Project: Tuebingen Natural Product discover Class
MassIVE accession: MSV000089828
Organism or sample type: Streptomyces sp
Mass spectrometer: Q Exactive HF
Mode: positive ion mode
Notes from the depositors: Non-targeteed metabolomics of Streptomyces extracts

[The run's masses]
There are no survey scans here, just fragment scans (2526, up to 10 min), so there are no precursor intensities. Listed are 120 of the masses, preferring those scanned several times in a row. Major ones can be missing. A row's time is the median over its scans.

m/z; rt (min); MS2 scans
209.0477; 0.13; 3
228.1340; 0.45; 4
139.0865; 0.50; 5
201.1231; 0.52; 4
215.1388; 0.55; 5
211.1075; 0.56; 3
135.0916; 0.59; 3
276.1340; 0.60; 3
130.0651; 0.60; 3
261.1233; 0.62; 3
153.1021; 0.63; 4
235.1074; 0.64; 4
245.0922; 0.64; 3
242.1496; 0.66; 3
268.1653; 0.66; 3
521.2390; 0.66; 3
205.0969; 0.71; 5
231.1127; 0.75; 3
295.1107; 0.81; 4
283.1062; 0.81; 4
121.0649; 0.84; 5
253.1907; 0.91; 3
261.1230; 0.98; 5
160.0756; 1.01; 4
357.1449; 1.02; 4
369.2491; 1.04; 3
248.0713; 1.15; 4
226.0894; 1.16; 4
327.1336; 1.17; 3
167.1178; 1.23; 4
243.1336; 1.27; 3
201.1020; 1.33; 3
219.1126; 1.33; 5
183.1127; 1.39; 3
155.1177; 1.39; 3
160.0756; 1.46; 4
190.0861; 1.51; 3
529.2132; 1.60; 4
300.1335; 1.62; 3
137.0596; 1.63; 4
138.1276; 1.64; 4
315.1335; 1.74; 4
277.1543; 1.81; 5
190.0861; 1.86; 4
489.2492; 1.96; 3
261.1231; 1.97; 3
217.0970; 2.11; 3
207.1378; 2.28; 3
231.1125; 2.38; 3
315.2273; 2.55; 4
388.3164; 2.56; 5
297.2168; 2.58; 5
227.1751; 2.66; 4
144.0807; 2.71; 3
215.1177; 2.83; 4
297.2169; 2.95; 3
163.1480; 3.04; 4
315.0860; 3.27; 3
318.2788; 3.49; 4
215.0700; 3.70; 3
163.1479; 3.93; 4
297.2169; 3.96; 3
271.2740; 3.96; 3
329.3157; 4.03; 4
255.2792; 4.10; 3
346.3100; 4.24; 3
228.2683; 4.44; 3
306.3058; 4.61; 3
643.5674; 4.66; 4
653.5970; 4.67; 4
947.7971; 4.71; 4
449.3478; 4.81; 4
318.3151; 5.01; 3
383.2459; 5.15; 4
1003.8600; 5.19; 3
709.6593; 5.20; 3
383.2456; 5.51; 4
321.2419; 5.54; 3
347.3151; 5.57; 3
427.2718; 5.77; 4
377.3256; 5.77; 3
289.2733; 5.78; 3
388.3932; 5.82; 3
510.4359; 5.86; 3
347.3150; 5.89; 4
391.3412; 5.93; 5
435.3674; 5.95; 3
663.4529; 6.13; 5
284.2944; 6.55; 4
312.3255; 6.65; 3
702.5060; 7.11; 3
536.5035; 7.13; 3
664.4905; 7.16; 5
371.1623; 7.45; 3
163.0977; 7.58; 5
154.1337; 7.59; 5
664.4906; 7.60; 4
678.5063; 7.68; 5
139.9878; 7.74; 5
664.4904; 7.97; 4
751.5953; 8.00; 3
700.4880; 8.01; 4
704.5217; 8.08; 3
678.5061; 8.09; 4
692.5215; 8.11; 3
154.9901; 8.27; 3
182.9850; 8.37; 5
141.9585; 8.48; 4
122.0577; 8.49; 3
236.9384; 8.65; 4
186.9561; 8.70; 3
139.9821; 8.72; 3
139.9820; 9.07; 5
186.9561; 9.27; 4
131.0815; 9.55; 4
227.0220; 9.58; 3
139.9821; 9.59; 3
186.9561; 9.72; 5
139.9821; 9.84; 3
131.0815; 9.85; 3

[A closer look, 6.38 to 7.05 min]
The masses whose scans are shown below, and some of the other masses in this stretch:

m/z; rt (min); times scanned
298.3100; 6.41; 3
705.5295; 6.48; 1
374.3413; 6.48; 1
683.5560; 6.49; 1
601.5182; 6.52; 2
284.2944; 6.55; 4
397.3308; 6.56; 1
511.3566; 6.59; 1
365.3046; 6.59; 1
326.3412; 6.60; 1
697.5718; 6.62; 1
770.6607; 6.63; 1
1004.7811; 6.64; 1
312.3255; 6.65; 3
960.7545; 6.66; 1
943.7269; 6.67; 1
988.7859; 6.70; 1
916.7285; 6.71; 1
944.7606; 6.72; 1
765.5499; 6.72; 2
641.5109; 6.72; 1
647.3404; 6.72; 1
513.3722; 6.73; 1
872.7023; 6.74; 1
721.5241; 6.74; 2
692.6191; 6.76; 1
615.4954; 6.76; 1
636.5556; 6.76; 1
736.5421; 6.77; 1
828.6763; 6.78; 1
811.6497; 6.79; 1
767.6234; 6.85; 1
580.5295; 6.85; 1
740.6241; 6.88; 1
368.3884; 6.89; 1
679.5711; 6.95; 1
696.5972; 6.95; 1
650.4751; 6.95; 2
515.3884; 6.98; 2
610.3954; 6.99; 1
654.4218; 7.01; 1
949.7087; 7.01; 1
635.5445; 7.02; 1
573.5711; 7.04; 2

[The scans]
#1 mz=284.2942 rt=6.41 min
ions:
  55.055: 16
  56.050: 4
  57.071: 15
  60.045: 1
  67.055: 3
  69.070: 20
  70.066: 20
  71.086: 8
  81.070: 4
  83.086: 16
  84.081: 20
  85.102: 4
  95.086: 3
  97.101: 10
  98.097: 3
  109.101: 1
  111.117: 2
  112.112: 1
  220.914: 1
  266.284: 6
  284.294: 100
Ion C18H38NO+, likely [M+H]+ of C18H37NO; structure open.
Chance of each structure for C18H37NO [M+H]+: N-octadecylidenehydroxylamine, CCCCCCCCCCCCCCCCCC=NO 0.18 | other 0.82
Fragment ions: 284.294 C18H38NO+ precursor | 266.284 C18H36N+ (H2O lost) | 111.117 C8H15+ | 109.101 C8H13+ | 98.097 C6H12N+ | 97.101 C7H13+ | 95.086 C7H11+ | 85.102 C6H13+ | 84.081 C5H10N+ | 83.086 C6H11+ | 81.070 C6H9+ | 71.086 C5H11+ | 70.066 C4H8N+ | 69.070 C5H9+ | 67.055 C5H7+ | 57.071 C4H9+ | 56.050 C3H6N+ | 55.055 C4H7+

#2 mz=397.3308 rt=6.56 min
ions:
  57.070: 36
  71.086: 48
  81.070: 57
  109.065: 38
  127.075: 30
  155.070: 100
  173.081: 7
Ion C24H45O4+, likely [M+H]+ of C24H44O4; structure open.
Chance of each structure for C24H44O4 [M+H]+: bis(2-ethylhexyl) cyclohexane-1,2-dicarboxylate, CCCCC(CC)COC(=O)C1CCCCC1C(=O)OCC(CC)CCCC 0.17 | bis(6-methylheptyl) cyclohexane-1,2-dicarboxylate, CC(C)CCCCCOC(=O)C1CCCCC1C(=O)OCCCCCC(C)C 0.13 | bis(2-ethylhexyl) 2-methyl-5-methylidenehexanedioate, C=C(CCC(C)C(=O)OCC(CC)CCCC)C(=O)OCC(CC)CCCC 0.03 | other 0.67
Fragment ions: 173.081 C8H13O4+ | 155.070 C8H11O3+ | 127.075 C7H11O2+ | 109.065 C7H9O+ | 81.070 C6H9+ | 71.086 C5H11+ | 57.070 C4H9+

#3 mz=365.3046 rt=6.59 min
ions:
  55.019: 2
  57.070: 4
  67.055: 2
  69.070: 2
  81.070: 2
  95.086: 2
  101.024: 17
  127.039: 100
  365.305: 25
Best ion formula, uncertain: C23H41O3+.
Chance of each structure for C23H40O3 [M+H]+: 4-hydroxy-6-(11-methylheptadecyl)-pyran-2-one, CCCCCCC(C)CCCCCCCCCCc1cc(O)cc(=O)o1 0.25 | 4-hydroxy-5-methyl-6-heptadecylpyran-2-one, CCCCCCCCCCCCCCCCCc1oc(=O)cc(O)c1C 0.07 | other 0.68
Fragment ions: 365.305 C23H41O3+ precursor | 127.039 C6H7O3+ | 101.024 C4H5O3+

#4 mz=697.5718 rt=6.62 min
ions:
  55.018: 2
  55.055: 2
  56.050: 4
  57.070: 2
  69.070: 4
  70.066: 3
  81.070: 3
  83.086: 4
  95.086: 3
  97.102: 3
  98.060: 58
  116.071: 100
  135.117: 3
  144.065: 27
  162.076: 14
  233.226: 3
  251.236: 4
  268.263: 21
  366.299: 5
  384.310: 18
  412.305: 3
[M+H]+ of C40H76N2O7; a weak lead is CC(C)CCCCCCCCCCCC(O)CC(=O)NC(CCCC(=O)O)C(=O)OC(CCCCCCCCCCCC(C)C)CC(N)=O or something close to it.
Chance of each structure for C40H76N2O7 [M+H]+: CC(C)CCCCCCCCCCCC(O)CC(=O)NC(CCCC(=O)O)C(=O)OC(CCCCCCCCCCCC(C)C)CC(N)=O 0.18 | CCCCCCCCCCCCCC(COC(=O)C(CCCC(=O)O)NC(=O)CC(CO)CCCCCCCCCCCCC)CC(N)=O 0.03 | other 0.79
Fragment ions: 384.310 C22H42NO4+ | 366.299 C22H40NO3+ | 268.263 C17H34NO+ | 162.076 C6H12NO4+ | 144.065 C6H10NO3+ | 116.071 C5H10NO2+ | 98.060 C5H8NO+

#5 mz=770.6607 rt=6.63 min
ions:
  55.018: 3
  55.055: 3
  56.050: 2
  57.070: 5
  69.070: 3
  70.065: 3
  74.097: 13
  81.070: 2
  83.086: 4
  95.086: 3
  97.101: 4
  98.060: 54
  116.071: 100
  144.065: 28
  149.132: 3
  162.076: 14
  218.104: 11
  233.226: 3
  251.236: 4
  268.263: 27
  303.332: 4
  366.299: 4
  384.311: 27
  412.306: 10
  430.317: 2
Small ions: 144.065 C6H10NO3+, 116.071 C5H10NO2+, 98.060 C5H8NO+.

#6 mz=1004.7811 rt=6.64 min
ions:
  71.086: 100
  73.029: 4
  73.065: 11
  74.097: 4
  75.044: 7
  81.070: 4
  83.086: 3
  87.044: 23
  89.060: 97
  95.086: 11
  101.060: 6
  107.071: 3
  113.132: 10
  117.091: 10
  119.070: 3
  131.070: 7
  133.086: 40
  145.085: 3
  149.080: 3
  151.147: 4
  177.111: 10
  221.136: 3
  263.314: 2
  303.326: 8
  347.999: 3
Small ions: 133.086 C6H13O3+, 131.070 C6H11O3+, 117.091 C6H13O2+, 113.132 C8H17+, 101.060 C5H9O2+, 95.086 C7H11+, 89.060 C4H9O2+, 87.044 C4H7O2+, 75.044 C3H7O2+, 73.065 C4H9O+.

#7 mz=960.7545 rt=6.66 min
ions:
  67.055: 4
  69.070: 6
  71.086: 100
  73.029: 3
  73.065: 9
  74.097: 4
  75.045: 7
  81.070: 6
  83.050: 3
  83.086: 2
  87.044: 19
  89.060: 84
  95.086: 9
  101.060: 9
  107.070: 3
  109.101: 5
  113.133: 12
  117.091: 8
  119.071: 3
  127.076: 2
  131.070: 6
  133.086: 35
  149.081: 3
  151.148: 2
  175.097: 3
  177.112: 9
Best ion formula, uncertain: C50H106NO15+.
Fragment ions: 177.112 C8H17O4+ | 133.086 C6H13O3+ | 131.070 C6H11O3+ | 117.091 C6H13O2+ | 113.133 C8H17+ | 109.101 C8H13+ | 101.060 C5H9O2+ | 95.086 C7H11+ | 89.060 C4H9O2+ | 87.044 C4H7O2+ | 81.070 C6H9+ | 75.045 C3H7O2+ | 73.065 C4H9O+ | 71.086 C5H11+ | 69.070 C5H9+ | 67.055 C5H7+

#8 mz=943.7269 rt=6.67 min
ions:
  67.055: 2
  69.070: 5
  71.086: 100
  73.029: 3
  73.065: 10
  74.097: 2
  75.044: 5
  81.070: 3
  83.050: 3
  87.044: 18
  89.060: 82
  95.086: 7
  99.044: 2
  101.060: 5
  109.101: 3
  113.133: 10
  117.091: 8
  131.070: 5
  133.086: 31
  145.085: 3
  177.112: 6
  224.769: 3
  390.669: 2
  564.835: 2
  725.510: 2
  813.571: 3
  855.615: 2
Best ion formula, uncertain: C50H103O15+.
Fragment ions: 177.112 C8H17O4+ | 133.086 C6H13O3+ | 131.070 C6H11O3+ | 117.091 C6H13O2+ | 113.133 C8H17+ | 101.060 C5H9O2+ | 95.086 C7H11+ | 89.060 C4H9O2+ | 87.044 C4H7O2+ | 75.044 C3H7O2+ | 73.065 C4H9O+ | 71.086 C5H11+ | 69.070 C5H9+

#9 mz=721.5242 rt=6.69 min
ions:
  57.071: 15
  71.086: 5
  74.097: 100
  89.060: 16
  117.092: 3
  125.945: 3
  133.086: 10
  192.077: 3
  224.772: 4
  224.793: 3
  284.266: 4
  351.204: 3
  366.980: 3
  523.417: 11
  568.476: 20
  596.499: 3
Small ions: 133.086 C6H13O3+, 89.060 C4H9O2+, 74.097 C4H12N+.

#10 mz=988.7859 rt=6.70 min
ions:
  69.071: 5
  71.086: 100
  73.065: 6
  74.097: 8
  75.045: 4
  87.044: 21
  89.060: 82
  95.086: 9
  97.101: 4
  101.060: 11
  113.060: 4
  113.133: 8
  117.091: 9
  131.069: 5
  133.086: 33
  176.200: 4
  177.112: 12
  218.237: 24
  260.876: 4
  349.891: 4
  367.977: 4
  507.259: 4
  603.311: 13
Small ions: 133.086 C6H13O3+, 117.091 C6H13O2+, 113.133 C8H17+, 101.060 C5H9O2+, 95.086 C7H11+, 89.060 C4H9O2+, 87.044 C4H7O2+, 74.097 C4H12N+.

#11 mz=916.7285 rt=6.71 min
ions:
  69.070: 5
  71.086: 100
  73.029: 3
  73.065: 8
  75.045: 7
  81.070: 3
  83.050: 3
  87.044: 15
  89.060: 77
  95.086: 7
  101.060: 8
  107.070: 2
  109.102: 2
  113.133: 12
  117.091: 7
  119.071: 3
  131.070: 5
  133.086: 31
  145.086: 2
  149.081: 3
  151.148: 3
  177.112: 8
Small ions: 133.086 C6H13O3+, 131.070 C6H11O3+, 117.091 C6H13O2+, 113.133 C8H17+, 101.060 C5H9O2+, 95.086 C7H11+, 89.060 C4H9O2+, 87.044 C4H7O2+, 75.045 C3H7O2+, 73.065 C4H9O+, 71.086 C5H11+, 69.070 C5H9+.

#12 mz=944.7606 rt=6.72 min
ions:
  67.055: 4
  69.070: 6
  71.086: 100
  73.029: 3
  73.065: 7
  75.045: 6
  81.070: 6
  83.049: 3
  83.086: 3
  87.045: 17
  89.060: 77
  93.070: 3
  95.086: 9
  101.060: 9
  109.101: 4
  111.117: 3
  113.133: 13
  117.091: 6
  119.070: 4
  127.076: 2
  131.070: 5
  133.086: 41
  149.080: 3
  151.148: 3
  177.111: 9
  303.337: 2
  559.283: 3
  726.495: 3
Small ions: 133.086 C6H13O3+, 131.070 C6H11O3+, 117.091 C6H13O2+, 113.133 C8H17+, 101.060 C5H9O2+, 95.086 C7H11+, 89.060 C4H9O2+, 87.045 C4H7O2+, 81.070 C6H9+, 75.045 C3H7O2+, 73.065 C4H9O+, 71.086 C5H11+, 69.070 C5H9+.

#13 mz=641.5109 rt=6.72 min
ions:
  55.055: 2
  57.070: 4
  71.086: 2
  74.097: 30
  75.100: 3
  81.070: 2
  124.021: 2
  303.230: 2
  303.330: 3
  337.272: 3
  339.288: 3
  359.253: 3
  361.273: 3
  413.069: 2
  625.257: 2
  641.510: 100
Best ion formula, uncertain: C39H70NaO5+.

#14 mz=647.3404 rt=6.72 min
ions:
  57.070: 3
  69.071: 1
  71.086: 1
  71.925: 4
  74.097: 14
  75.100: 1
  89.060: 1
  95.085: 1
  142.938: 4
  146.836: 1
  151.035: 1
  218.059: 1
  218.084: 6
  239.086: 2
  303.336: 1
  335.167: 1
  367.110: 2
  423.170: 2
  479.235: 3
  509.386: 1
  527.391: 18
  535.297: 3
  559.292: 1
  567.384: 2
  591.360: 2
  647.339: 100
Small ions: 95.085 C7H11+, 74.097 C4H12N+, 71.086 C5H11+.

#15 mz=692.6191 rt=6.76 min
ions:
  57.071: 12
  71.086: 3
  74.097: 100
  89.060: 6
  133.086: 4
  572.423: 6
Small ions: 89.060 C4H9O2+, 74.097 C4H12N+. Tentative formulas, best first: C43H82NO5+ 0.69.

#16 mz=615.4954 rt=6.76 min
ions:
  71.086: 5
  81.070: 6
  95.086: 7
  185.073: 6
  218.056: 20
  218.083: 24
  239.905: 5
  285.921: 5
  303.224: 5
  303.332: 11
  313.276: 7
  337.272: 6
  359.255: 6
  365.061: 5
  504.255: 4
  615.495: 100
Best ion formula, uncertain: C37H68NaO5+.

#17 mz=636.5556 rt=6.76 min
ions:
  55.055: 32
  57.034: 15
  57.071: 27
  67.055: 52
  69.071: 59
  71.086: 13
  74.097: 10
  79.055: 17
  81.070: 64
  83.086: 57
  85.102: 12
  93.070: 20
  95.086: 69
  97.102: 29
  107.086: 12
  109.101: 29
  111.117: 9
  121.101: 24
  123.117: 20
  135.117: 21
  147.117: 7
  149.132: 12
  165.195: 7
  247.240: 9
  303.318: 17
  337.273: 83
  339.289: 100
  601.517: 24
The fragments point to diacylglycerol: DG 18:1_18:2, C39H70O5, [M+NH4]+. Double-bond positions are not determined.
Fragment ions: 339.289 C21H39O3+ | 337.273 C21H37O3+ | 149.132 C11H17+ | 147.117 C11H15+ | 135.117 C10H15+ | 123.117 C9H15+ | 121.101 C9H13+ | 111.117 C8H15+ | 109.101 C8H13+ | 107.086 C8H11+ | 97.102 C7H13+ | 95.086 C7H11+ | 93.070 C7H9+ | 85.102 C6H13+ | 83.086 C6H11+ | 81.070 C6H9+ | 79.055 C6H7+ | 74.097 C4H12N+ | 71.086 C5H11+ | 69.071 C5H9+ | 67.055 C5H7+ | 57.071 C4H9+ | 57.034 C3H5O+ | 55.055 C4H7+

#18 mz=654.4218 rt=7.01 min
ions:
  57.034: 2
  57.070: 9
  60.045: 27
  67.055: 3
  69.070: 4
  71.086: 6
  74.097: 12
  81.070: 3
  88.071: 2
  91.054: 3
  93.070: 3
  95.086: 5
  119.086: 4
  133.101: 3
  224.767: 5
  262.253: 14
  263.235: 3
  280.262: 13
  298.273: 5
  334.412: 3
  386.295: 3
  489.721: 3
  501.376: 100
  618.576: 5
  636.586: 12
Small ions: 74.097 C4H12N+, 71.086 C5H11+, 57.070 C4H9+.

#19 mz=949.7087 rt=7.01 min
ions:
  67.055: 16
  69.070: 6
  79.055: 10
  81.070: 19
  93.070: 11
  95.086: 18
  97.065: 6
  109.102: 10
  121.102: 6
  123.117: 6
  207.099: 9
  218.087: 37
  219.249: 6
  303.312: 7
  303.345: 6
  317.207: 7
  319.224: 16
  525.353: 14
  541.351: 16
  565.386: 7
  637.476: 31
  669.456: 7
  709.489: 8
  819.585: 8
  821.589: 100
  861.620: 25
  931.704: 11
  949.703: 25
Small ions: 123.117 C9H15+, 121.102 C9H13+, 109.102 C8H13+, 97.065 C6H9O+, 95.086 C7H11+, 81.070 C6H9+, 69.070 C5H9+.

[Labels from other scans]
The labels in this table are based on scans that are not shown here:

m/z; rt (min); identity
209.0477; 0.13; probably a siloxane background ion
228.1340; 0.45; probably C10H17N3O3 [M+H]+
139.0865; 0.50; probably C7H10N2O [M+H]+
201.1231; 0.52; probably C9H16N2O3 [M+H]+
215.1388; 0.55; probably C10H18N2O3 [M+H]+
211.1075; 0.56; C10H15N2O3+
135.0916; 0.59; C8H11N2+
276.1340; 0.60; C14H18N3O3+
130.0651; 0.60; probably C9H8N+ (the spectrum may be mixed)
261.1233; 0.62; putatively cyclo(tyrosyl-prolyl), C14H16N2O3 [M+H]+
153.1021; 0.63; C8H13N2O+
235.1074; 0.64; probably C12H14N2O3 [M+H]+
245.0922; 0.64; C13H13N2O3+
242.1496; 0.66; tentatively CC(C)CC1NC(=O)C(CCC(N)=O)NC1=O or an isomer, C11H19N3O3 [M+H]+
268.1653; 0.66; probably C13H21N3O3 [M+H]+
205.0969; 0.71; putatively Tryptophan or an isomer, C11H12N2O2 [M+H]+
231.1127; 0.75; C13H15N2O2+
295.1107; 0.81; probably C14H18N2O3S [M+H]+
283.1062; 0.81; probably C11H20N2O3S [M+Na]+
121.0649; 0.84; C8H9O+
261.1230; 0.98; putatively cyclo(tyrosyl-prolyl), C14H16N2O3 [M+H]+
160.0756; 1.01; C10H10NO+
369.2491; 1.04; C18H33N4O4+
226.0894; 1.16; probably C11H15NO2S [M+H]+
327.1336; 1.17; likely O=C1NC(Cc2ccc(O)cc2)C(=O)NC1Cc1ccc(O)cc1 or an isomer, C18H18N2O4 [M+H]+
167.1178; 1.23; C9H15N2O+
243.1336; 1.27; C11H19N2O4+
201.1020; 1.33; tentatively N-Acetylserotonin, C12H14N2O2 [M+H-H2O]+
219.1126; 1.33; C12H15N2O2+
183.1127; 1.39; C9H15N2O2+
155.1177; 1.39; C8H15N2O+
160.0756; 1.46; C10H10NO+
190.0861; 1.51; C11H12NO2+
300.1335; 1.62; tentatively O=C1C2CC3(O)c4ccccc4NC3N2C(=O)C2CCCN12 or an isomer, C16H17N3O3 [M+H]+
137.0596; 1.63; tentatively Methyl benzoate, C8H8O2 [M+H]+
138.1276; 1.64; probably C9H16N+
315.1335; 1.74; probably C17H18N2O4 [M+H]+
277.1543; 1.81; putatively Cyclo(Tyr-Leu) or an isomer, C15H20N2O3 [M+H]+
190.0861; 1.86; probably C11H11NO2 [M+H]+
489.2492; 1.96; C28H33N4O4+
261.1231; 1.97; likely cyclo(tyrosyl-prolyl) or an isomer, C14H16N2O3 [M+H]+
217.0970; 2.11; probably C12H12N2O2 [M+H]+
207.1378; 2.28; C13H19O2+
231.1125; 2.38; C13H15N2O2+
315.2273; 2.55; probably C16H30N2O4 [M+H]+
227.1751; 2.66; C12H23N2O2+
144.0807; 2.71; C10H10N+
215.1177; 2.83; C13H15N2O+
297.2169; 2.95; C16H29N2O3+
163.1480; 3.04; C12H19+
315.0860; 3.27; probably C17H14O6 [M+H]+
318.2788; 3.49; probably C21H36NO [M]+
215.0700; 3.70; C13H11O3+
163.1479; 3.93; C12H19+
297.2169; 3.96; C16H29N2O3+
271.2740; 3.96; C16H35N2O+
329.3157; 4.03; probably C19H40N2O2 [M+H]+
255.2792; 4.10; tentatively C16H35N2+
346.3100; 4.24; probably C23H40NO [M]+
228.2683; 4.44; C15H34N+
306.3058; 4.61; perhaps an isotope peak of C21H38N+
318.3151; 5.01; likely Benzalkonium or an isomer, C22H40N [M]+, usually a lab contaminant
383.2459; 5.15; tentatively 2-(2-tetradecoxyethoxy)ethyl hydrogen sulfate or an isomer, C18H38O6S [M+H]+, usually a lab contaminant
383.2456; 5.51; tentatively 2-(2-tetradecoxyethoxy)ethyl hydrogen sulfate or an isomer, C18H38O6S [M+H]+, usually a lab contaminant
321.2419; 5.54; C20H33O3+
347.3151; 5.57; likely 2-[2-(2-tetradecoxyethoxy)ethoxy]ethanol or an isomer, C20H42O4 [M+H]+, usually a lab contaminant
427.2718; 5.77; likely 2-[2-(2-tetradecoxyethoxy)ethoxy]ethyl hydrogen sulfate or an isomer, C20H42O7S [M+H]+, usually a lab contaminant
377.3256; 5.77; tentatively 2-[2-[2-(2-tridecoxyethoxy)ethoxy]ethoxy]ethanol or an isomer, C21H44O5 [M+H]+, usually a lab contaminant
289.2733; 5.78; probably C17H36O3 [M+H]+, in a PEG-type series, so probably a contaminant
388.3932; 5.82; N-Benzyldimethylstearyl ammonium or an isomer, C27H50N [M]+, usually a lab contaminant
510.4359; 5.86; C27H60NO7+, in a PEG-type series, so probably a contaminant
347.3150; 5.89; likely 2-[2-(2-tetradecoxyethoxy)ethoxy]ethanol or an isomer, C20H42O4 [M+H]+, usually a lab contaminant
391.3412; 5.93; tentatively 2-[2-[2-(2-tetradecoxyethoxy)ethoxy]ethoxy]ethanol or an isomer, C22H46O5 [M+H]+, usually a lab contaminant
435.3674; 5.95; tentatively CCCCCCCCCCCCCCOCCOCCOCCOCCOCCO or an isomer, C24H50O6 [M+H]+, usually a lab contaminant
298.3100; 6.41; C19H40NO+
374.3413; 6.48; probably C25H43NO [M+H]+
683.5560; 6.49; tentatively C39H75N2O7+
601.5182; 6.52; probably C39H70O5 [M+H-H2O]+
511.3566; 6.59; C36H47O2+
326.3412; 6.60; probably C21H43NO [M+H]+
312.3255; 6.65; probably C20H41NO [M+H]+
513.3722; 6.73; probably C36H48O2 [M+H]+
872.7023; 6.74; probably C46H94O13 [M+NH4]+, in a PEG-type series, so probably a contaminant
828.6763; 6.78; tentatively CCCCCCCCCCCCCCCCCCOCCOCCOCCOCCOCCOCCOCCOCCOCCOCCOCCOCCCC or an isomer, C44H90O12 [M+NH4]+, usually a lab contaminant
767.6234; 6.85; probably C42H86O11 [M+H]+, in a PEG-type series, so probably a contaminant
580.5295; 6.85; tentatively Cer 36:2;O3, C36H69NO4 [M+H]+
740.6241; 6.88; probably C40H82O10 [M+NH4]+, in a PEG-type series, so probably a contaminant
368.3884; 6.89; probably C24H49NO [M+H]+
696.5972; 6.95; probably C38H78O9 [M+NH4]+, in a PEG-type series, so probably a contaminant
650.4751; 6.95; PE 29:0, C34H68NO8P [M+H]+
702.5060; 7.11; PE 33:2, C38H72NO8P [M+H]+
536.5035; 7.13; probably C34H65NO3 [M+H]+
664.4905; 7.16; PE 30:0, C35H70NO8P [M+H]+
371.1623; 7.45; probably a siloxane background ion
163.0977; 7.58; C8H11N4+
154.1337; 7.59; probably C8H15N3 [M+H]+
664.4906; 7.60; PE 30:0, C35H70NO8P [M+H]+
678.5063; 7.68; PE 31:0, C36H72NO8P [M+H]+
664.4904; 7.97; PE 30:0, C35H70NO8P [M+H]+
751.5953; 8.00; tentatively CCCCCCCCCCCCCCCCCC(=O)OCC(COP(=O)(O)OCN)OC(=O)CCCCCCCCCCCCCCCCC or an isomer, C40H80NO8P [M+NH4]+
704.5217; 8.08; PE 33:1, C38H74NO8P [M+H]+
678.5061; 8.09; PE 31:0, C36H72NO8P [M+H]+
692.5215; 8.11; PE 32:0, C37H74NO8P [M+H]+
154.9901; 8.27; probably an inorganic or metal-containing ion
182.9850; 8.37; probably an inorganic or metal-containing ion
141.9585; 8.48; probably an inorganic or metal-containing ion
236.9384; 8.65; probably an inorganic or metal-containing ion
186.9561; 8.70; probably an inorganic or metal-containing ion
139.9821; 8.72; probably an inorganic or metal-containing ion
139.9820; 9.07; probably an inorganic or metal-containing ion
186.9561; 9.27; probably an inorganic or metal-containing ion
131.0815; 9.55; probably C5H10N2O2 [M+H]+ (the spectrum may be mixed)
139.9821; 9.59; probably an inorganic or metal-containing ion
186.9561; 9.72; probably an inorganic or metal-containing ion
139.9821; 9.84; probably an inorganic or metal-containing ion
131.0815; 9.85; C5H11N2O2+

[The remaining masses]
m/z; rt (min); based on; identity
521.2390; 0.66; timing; probably [2M+H]+ of the molecule that gives 261.1233 (putatively cyclo(tyrosyl-prolyl))
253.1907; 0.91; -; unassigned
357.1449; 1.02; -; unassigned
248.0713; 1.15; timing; probably [M+Na]+ of the molecule that gives 226.0894 (C11H15NO2S)
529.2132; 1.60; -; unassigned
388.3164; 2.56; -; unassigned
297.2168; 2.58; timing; probably [M+H-H2O]+ of the molecule that gives 315.2273 (C16H30N2O4)
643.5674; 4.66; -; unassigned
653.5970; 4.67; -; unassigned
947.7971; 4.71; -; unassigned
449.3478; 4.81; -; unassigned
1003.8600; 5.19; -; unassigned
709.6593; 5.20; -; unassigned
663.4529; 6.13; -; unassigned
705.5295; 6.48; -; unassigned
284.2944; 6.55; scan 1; probably C18H37NO [M+H]+
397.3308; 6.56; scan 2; probably C24H44O4 [M+H]+
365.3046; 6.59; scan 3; tentatively C23H41O3+
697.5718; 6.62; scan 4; tentatively CC(C)CCCCCCCCCCCC(O)CC(=O)NC(CCCC(=O)O)C(=O)OC(CCCCCCCCCCCC(C)C)CC(N)=O or an isomer, C40H76N2O7 [M+H]+
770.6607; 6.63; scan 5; unassigned
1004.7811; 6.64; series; likely an ethoxylated polymer, one of a series with steps of C2H4O
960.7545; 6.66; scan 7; tentatively C50H106NO15+, in a PEG-type series, so probably a contaminant
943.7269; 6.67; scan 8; tentatively C50H103O15+
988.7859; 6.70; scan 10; unassigned
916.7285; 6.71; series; likely an ethoxylated polymer, one of a series with steps of C2H4O
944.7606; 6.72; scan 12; unassigned
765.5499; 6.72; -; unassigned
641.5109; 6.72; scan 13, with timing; probably [M+Na]+ of the molecule that gives 636.5556 (DG 18:1_18:2)
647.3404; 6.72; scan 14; unassigned
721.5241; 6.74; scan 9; unassigned
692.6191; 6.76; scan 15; unassigned
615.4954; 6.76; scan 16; tentatively C37H68NaO5+
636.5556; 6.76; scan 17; DG 18:1_18:2, C39H70O5 [M+NH4]+
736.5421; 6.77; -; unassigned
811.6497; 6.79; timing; probably [M+H]+ of the molecule that gives 828.6763 (C44H90O12), usually a lab contaminant
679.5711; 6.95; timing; probably [M+H]+ of the molecule that gives 696.5972 (C38H78O9), in a PEG-type series, so probably a contaminant
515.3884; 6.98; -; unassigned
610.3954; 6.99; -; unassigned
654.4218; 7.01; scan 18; unassigned
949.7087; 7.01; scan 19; unassigned
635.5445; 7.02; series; likely an ethoxylated polymer, one of a series with steps of C2H4O
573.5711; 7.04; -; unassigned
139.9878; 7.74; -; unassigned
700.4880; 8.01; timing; probably [M+Na]+ of the molecule that gives 678.5061 (PE 31:0)
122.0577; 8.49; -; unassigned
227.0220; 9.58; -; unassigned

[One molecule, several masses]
- At 0.62 min, 2 masses probably come from one molecule, putatively cyclo(tyrosyl-prolyl) (C14H16N2O3): 261.1233 [M+H]+ and 521.2390 [2M+H]+.
- At 1.16 min, 2 masses probably come from one molecule, C11H15NO2S: 226.0894 [M+H]+ and 248.0713 [M+Na]+.
- At 2.55 min, 2 masses probably come from one molecule, C16H30N2O4: 315.2273 [M+H]+ and 297.2168 [M+H-H2O]+.
- At 6.76 min, 2 masses probably come from one molecule, DG 18:1_18:2 (C39H70O5): 636.5556 [M+NH4]+ and 641.5109 [M+Na]+.
- At 6.78 min, 2 masses probably come from one molecule, tentatively CCCCCCCCCCCCCCCCCCOCCOCCOCCOCCOCCOCCOCCOCCOCCOCCOCCOCCCC or an isomer (C44H90O12), usually a lab contaminant: 828.6763 [M+NH4]+ and 811.6497 [M+H]+.
- At 6.95 min, 2 masses probably come from one molecule, C38H78O9, in a PEG-type series, so probably a contaminant: 696.5972 [M+NH4]+ and 679.5711 [M+H]+.
- At 8.09 min, 2 masses probably come from one molecule, PE 31:0 (C36H72NO8P): 678.5061 [M+H]+ and 700.4880 [M+Na]+.